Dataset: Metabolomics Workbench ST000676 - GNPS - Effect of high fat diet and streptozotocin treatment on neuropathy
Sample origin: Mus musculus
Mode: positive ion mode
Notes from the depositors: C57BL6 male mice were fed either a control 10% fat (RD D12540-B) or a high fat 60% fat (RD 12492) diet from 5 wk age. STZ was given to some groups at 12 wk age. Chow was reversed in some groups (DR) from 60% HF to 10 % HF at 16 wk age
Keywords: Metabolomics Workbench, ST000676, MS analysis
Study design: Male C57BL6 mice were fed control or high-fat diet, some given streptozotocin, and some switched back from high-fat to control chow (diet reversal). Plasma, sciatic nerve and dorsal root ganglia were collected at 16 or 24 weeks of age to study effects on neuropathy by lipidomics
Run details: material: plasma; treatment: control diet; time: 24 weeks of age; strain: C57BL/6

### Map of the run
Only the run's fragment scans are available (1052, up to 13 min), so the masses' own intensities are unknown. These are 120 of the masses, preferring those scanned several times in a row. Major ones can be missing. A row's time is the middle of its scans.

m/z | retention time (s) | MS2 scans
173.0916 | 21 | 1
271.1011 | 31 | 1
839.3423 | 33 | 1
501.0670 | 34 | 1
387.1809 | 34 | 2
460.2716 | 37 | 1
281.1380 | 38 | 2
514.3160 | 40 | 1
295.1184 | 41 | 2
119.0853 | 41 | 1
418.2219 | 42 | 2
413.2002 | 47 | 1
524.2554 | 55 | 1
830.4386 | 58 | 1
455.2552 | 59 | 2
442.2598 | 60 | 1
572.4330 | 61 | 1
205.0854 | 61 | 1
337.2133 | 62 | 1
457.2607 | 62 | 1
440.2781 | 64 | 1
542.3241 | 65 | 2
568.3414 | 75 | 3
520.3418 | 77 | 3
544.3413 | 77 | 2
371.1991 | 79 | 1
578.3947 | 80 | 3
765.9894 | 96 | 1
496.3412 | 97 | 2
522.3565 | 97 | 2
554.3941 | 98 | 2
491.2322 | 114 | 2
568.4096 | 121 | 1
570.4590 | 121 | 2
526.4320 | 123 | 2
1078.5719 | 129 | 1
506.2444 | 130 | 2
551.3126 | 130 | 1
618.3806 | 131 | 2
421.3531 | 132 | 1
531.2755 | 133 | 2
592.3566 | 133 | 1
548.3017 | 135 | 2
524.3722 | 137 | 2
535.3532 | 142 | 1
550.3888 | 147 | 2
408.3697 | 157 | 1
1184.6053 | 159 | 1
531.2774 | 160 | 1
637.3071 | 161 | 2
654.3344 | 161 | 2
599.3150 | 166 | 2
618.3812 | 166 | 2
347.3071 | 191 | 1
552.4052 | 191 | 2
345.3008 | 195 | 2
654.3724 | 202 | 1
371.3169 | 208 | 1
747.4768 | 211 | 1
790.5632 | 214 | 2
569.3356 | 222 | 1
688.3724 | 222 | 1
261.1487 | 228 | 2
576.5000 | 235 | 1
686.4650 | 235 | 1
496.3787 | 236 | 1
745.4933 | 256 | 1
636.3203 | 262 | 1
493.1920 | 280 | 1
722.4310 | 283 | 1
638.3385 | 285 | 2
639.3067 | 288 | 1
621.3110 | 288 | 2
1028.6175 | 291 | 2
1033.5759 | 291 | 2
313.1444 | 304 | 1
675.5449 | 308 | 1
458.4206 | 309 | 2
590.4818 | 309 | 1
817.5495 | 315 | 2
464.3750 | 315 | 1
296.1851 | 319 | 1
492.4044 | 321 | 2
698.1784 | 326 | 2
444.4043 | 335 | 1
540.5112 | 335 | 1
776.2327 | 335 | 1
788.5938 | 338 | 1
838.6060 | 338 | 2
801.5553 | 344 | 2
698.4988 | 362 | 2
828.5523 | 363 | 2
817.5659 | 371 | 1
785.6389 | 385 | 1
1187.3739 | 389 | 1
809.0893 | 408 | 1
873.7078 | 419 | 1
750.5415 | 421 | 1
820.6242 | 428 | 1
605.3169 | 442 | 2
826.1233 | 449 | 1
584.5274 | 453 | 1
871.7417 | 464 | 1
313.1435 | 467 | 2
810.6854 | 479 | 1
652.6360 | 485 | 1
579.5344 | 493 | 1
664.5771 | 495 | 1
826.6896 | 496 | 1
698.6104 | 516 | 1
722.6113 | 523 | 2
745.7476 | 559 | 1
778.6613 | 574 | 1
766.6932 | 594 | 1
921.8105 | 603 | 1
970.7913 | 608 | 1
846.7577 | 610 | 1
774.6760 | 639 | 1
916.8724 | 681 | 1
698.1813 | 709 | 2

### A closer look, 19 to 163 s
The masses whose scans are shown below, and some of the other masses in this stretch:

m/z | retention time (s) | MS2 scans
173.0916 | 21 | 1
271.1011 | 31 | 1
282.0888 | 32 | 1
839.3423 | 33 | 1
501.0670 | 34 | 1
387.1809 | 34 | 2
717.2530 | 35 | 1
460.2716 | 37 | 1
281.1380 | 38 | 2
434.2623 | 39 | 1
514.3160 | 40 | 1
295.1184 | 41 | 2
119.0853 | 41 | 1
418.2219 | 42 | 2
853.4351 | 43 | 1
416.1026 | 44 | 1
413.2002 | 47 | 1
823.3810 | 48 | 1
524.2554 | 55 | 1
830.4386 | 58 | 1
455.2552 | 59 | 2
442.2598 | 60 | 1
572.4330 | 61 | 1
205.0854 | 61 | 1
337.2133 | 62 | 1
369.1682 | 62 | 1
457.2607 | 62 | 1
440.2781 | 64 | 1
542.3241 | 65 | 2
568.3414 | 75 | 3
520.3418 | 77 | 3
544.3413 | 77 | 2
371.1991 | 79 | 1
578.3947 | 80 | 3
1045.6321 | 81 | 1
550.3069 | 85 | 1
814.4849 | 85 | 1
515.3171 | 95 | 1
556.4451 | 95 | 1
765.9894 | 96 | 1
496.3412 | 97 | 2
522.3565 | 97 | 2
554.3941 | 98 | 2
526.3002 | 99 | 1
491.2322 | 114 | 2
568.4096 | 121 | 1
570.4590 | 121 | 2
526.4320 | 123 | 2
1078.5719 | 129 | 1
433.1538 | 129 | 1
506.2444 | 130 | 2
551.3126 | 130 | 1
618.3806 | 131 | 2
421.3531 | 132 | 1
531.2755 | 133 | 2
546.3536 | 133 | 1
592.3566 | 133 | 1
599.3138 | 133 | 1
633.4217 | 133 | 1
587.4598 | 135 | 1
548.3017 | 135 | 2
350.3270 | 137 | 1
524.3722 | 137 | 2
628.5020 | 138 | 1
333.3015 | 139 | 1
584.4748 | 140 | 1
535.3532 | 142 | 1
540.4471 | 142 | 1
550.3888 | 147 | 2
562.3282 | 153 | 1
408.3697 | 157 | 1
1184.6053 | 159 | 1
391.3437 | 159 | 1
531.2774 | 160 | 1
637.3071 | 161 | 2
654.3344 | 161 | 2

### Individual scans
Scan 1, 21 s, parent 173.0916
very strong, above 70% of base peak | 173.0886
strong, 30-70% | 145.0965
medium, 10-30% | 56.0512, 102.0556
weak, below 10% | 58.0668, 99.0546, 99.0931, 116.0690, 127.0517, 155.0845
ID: Losses from the precursor: CO to 145.0965. Fragments with one fitting formula: 145.0965 C6H13N2O2+, 102.0556 C4H8NO2+, 99.0546 C4H7N2O+.

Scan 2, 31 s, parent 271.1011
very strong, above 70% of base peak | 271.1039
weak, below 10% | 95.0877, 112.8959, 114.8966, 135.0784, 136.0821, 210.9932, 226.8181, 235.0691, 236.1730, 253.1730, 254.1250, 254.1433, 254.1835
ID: Unknown.

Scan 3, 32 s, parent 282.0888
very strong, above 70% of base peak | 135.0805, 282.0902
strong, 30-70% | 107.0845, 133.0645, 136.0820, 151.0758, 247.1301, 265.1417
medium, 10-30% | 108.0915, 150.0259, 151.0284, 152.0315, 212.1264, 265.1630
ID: No annotation.

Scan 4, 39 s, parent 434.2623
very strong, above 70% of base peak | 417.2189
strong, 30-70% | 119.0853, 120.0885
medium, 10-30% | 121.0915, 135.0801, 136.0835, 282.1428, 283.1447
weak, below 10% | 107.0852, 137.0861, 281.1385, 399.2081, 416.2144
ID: Fragments with one fitting formula: 119.0853 C9H11+, 107.0852 C8H11+.

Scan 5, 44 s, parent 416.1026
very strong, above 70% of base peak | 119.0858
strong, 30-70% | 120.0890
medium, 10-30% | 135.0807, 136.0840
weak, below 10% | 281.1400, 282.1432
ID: Fragments with one fitting formula: 135.0807 C9H11O+, 119.0858 C9H11+. Ranked ion formulas (unconfirmed): C20H19ClN3O5+, score 0.10.

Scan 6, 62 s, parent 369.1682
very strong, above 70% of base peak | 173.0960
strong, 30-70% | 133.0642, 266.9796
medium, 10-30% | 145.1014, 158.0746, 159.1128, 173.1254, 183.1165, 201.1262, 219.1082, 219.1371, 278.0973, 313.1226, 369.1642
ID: Tentative composition C20H26NaO5+. A better scan would help confirm this. Confidence 0.78.

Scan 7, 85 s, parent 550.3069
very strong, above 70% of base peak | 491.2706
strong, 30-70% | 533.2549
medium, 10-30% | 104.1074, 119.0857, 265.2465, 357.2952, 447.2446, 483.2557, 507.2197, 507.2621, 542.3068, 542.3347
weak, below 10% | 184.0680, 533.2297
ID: Fragments with one fitting formula: 119.0857 C9H11+, 104.1074 C5H14NO+. Possible markers: 104.1074 (choline).

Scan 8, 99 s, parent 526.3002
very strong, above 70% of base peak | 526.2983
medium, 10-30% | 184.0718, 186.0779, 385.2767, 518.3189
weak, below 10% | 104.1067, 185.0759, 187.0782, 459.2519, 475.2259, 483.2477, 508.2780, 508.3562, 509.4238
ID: Losses from the precursor: C2H8NO4P to 385.2767. Fragments with one fitting formula: 104.1067 C5H14NO+. Possible markers: 104.1067 (choline).

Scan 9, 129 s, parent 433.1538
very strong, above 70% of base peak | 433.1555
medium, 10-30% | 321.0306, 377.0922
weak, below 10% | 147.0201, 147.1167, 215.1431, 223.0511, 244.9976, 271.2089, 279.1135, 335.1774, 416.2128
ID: Losses from the precursor: H3PO4 to 335.1774. Fragments with one fitting formula: 147.1167 C11H15+.

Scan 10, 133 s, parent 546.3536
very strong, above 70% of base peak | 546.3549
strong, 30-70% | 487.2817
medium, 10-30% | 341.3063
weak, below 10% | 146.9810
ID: Fragment formulas: 487.2817 C23H45NaO7P+, 341.3063 C21H41O3+, 146.9810 C2H5NaO4P+. Probably LPC 18:0, C26H54NO7P, as [M+Na]+. Confidence 0.74.

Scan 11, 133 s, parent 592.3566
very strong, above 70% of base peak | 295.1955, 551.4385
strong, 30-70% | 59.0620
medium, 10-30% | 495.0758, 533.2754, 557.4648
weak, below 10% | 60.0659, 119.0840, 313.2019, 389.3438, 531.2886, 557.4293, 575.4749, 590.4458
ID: Tentative composition C27H56NNaO9P+. Another ion of the same compound would help confirm this.

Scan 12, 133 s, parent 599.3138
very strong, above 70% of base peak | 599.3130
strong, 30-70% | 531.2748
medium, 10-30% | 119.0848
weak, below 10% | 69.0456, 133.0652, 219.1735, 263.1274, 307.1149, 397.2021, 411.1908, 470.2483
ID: Fragments with one fitting formula: 119.0848 C9H11+, 69.0456 C3H5N2+.

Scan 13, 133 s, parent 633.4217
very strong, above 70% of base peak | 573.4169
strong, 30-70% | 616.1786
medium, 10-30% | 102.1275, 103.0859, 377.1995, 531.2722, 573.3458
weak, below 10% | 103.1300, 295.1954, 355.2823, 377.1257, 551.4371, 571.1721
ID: Fragments with one fitting formula: 103.0859 C4H11N2O+, 102.1275 C6H16N+.

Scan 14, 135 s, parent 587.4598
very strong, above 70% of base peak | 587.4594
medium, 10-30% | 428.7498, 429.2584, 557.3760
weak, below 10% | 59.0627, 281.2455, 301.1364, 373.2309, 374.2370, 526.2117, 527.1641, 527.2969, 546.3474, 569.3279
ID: No confident match or formula.

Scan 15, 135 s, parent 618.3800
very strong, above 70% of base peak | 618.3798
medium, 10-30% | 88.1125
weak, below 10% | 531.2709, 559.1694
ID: Fragments with one fitting formula: 88.1125 C5H14N+. Ranked ion formulas (unconfirmed): C31H57NO9P+, score 0.11.

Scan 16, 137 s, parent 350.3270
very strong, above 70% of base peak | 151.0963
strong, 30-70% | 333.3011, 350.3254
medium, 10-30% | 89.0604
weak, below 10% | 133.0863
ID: [M+NH4]+ of C19H40O4; a weak lead is 2-[2-(2-tridecoxyethoxy)ethoxy]ethanol, CCCCCCCCCCCCCOCCOCCOCCO or something close to it. Confidence 0.51. Likely class: Organooxygen compounds.

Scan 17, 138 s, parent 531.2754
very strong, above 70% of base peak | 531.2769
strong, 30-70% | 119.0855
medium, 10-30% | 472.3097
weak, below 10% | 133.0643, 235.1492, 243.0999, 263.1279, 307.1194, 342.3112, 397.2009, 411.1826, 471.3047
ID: Tentative composition C33H39O6+. Another ion of the same compound would help confirm this. Confidence 0.81.

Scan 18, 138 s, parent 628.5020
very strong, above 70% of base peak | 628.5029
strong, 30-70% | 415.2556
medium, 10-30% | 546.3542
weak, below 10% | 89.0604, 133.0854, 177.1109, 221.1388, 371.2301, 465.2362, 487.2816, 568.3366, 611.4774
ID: Fragments: 415.2556 C18H39O10+, 133.0854 C6H13O3+. Ion C32H70NO10+, likely [M+NH4]+ of C32H66O10; structure open. Confidence 0.85. Likely class: Organooxygen compounds.
Chance of each structure for C32H66O10 [M+NH4]+: CCCCCCCCCCCCCCOCCOCCOCCOCCOCCOCCOCCOCCOCCO, p=0.44; CCCCCCCCCCCCC(C)OCCOCCOCCOCCOCCOCCOCCOCCOCCO (in silico), p=0.03; not listed, p=0.53

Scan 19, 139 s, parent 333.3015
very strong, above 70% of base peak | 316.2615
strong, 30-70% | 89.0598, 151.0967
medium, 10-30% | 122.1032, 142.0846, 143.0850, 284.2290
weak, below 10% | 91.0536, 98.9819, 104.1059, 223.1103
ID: Appears at about the same time as scan 16, and together they fit one molecule, C19H40O4, as [M+NH4]+ there and [M+H]+ here. That would make the ion C19H41O4+.

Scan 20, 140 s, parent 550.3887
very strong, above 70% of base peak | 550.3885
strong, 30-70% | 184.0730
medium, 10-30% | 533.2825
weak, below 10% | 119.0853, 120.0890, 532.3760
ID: Probably LPC 20:1, C28H56NO7P, as [M+H]+. Confidence 0.77.

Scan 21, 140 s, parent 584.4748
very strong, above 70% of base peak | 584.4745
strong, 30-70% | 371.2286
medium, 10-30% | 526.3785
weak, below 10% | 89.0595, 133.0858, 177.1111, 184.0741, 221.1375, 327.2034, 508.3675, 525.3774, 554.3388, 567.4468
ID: Losses from the precursor: NH3 to 567.4468. Peaks explained: 567.4468 C30H63O9+, 371.2286 C16H35O9+, 177.1111 C8H17O4+, 133.0858 C6H13O3+. [M+NH4]+ of C30H62O9; a weak lead is CCCCCCCCCCCCCCOCCOCCOCCOCCOCCOCCOCCOCCO or something close to it. Confidence 0.51. Likely class: Organooxygen compounds.
Chance of each structure for C30H62O9 [M+NH4]+: CCCCCCCCCCCCCCOCCOCCOCCOCCOCCOCCOCCOCCO, p=0.39; CCCCCCCCCCCCC(C)OCCOCCOCCOCCOCCOCCOCCOCCO (in silico), p=0.05; not listed, p=0.56

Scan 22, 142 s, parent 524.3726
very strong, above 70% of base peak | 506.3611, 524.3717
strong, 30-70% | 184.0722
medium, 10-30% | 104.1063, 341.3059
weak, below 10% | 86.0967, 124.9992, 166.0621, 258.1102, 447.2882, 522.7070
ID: Comes out with scan 10, and the two masses fit one molecule, C26H54NO7P, as [M+Na]+ there and [M+H]+ here. Level 3: LPC 18:0 | C26H54NO7P | [M+H]+. The spectrum gives chain length, not branching or attachment site.

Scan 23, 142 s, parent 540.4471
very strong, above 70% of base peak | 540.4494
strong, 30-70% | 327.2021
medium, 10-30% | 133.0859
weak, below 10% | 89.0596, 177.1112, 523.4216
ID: Ion C28H62NO8+, likely [M+NH4]+ of C28H58O8; structure open. Confidence 0.87.
Chance of each structure for C28H58O8 [M+NH4]+: CCCCCCCCCCCCCCOCCOCCOCCOCCOCCOCCOCCO, p=0.26; CCCCCCCCCCCCC(C)OCCOCCOCCOCCOCCOCCOCCO (in silico), p=0.06; not listed, p=0.68

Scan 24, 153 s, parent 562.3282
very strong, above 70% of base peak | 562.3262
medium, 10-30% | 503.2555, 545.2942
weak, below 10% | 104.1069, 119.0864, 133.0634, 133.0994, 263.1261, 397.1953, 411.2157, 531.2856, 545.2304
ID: Fragments with one fitting formula: 119.0864 C9H11+, 104.1069 C5H14NO+.

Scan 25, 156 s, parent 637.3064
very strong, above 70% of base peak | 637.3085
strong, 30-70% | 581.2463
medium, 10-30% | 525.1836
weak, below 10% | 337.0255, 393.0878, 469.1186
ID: Tentative composition C33H51O8P2+. Another ion of the same compound would help confirm this. Confidence 0.76.

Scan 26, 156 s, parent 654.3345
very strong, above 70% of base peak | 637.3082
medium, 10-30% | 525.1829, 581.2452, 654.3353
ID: Losses from the precursor: NH3 to 637.3082. Tentatively CC(C)(C)c1ccc(OP2(=O)OCC3(CO2)COP(=O)(Oc2ccc(C(C)(C)C)cc2C(C)(C)C)OC3)c(C(C)(C)C)c1 (C33H50O8P2, [M+NH4]+). Confidence 0.63.
Chance of each structure for C33H50O8P2 [M+NH4]+: CC(C)(C)c1ccc(OP2(=O)OCC3(CO2)COP(=O)(Oc2ccc(C(C)(C)C)cc2C(C)(C)C)OC3)c(C(C)(C)C)c1, p=0.63; not listed, p=0.37

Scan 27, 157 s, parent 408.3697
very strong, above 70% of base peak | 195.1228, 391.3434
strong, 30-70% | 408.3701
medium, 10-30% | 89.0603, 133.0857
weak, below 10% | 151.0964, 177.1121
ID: Losses from the precursor: NH3 to 391.3434. [M+NH4]+ of C22H46O5; a weak lead is 2-[2-[2-(2-tetradecoxyethoxy)ethoxy]ethoxy]ethanol, CCCCCCCCCCCCCCOCCOCCOCCOCCO or something close to it. Confidence 0.51. Likely class: Organooxygen compounds.

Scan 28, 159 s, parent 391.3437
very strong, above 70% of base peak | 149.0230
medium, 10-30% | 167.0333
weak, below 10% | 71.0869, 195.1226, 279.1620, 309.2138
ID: Elutes with scan 27, and together they fit one molecule, C22H46O5, as [M+NH4]+ there and [M+H]+ here. So this ion is probably C22H47O5+.

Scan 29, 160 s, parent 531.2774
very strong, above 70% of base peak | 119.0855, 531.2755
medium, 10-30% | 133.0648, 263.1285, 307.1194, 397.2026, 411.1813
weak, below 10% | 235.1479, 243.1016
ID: Tentative composition C33H39O6+. Another ion of the same compound would help confirm this. Confidence 0.74.

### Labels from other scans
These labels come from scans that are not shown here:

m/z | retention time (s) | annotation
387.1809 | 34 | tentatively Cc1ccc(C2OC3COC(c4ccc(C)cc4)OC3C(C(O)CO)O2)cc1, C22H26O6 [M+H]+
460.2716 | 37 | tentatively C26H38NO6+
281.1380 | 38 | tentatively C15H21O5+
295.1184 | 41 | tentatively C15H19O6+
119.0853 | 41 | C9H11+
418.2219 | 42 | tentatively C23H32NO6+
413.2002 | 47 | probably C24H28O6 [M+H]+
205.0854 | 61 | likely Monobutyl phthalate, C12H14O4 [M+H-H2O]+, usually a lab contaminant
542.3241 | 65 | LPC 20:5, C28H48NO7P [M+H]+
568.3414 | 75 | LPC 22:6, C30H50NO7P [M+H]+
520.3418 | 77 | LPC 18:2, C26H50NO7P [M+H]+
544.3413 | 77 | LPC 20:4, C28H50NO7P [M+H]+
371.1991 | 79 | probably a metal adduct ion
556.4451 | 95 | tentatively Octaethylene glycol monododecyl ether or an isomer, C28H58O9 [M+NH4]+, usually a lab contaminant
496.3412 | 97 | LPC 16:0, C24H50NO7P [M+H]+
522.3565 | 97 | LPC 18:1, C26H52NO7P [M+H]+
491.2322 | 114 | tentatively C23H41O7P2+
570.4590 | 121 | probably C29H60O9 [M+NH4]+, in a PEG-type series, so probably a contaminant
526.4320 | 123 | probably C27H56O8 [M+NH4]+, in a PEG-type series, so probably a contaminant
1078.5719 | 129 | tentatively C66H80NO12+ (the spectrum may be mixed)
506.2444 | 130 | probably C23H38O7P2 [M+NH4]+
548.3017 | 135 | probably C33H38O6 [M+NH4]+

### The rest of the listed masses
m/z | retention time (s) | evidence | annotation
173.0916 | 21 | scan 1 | unlabelled
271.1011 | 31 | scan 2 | unlabelled
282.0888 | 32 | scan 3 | unlabelled
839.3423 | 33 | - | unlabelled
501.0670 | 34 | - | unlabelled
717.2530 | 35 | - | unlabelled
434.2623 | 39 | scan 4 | unlabelled
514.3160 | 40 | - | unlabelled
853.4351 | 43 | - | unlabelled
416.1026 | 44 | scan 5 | unlabelled
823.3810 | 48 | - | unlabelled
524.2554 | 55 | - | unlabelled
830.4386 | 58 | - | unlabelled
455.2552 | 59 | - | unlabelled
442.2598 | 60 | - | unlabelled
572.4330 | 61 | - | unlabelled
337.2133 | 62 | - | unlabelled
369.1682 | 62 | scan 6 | tentatively C20H26NaO5+
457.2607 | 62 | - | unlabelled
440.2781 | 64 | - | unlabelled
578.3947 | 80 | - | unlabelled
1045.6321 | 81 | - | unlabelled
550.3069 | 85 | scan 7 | unlabelled
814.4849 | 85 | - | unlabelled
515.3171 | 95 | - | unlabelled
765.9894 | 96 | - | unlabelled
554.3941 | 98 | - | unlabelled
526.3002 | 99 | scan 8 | unlabelled
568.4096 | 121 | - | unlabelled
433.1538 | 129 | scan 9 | unlabelled
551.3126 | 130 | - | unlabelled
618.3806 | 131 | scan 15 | unlabelled
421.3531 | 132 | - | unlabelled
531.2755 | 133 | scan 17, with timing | probably [M+H]+ of the molecule that gives 548.3017 (C33H38O6)
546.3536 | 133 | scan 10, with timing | probably [M+Na]+ of the molecule that gives 524.3722 (LPC 18:0)
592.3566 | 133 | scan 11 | tentatively C27H56NNaO9P+
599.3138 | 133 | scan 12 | unlabelled
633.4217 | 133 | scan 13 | unlabelled
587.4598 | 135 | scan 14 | unlabelled
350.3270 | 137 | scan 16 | tentatively 2-[2-(2-tridecoxyethoxy)ethoxy]ethanol or an isomer, C19H40O4 [M+NH4]+, usually a lab contaminant
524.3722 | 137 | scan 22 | LPC 18:0, C26H54NO7P [M+H]+
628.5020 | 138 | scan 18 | probably C32H66O10 [M+NH4]+, in a PEG-type series, so probably a contaminant
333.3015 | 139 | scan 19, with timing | probably [M+H]+ of the molecule that gives 350.3270 (tentatively 2-[2-(2-tridecoxyethoxy)ethoxy]ethanol or an isomer), usually a lab contaminant
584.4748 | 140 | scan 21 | tentatively CCCCCCCCCCCCCCOCCOCCOCCOCCOCCOCCOCCOCCO or an isomer, C30H62O9 [M+NH4]+, usually a lab contaminant
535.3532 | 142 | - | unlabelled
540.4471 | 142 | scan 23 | probably C28H58O8 [M+NH4]+, in a PEG-type series, so probably a contaminant
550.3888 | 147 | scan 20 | likely LPC 20:1, C28H56NO7P [M+H]+
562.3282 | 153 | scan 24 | unlabelled
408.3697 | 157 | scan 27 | tentatively 2-[2-[2-(2-tetradecoxyethoxy)ethoxy]ethoxy]ethanol or an isomer, C22H46O5 [M+NH4]+, usually a lab contaminant
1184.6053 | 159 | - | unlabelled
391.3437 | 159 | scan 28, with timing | probably [M+H]+ of the molecule that gives 408.3697 (C22H46O5), usually a lab contaminant
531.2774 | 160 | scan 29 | tentatively C33H39O6+
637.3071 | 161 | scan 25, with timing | probably [M+H]+ of the molecule that gives 654.3344 (C33H50O8P2), usually a lab contaminant
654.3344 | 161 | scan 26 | tentatively CC(C)(C)c1ccc(OP2(=O)OCC3(CO2)COP(=O)(Oc2ccc(C(C)(C)C)cc2C(C)(C)C)OC3)c(C(C)(C)C)c1, C33H50O8P2 [M+NH4]+, usually a lab contaminant

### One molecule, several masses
- At 135 s, 2 masses probably come from one molecule, C33H38O6: 548.3017 [M+NH4]+ and 531.2755 [M+H]+.
- At 137 s, 2 masses probably come from one molecule, tentatively 2-[2-(2-tridecoxyethoxy)ethoxy]ethanol or an isomer (C19H40O4), usually a lab contaminant: 350.3270 [M+NH4]+ and 333.3015 [M+H]+.
- At 137 s, 2 masses probably come from one molecule, LPC 18:0 (C26H54NO7P): 524.3722 [M+H]+ and 546.3536 [M+Na]+.
- At 157 s, 2 masses probably come from one molecule, tentatively 2-[2-[2-(2-tetradecoxyethoxy)ethoxy]ethoxy]ethanol or an isomer (C22H46O5), usually a lab contaminant: 408.3697 [M+NH4]+ and 391.3437 [M+H]+.
- At 161 s, 2 masses probably come from one molecule, tentatively CC(C)(C)c1ccc(OP2(=O)OCC3(CO2)COP(=O)(Oc2ccc(C(C)(C)C)cc2C(C)(C)C)OC3)c(C(C)(C)C)c1 (C33H50O8P2), usually a lab contaminant: 654.3344 [M+NH4]+ and 637.3071 [M+H]+.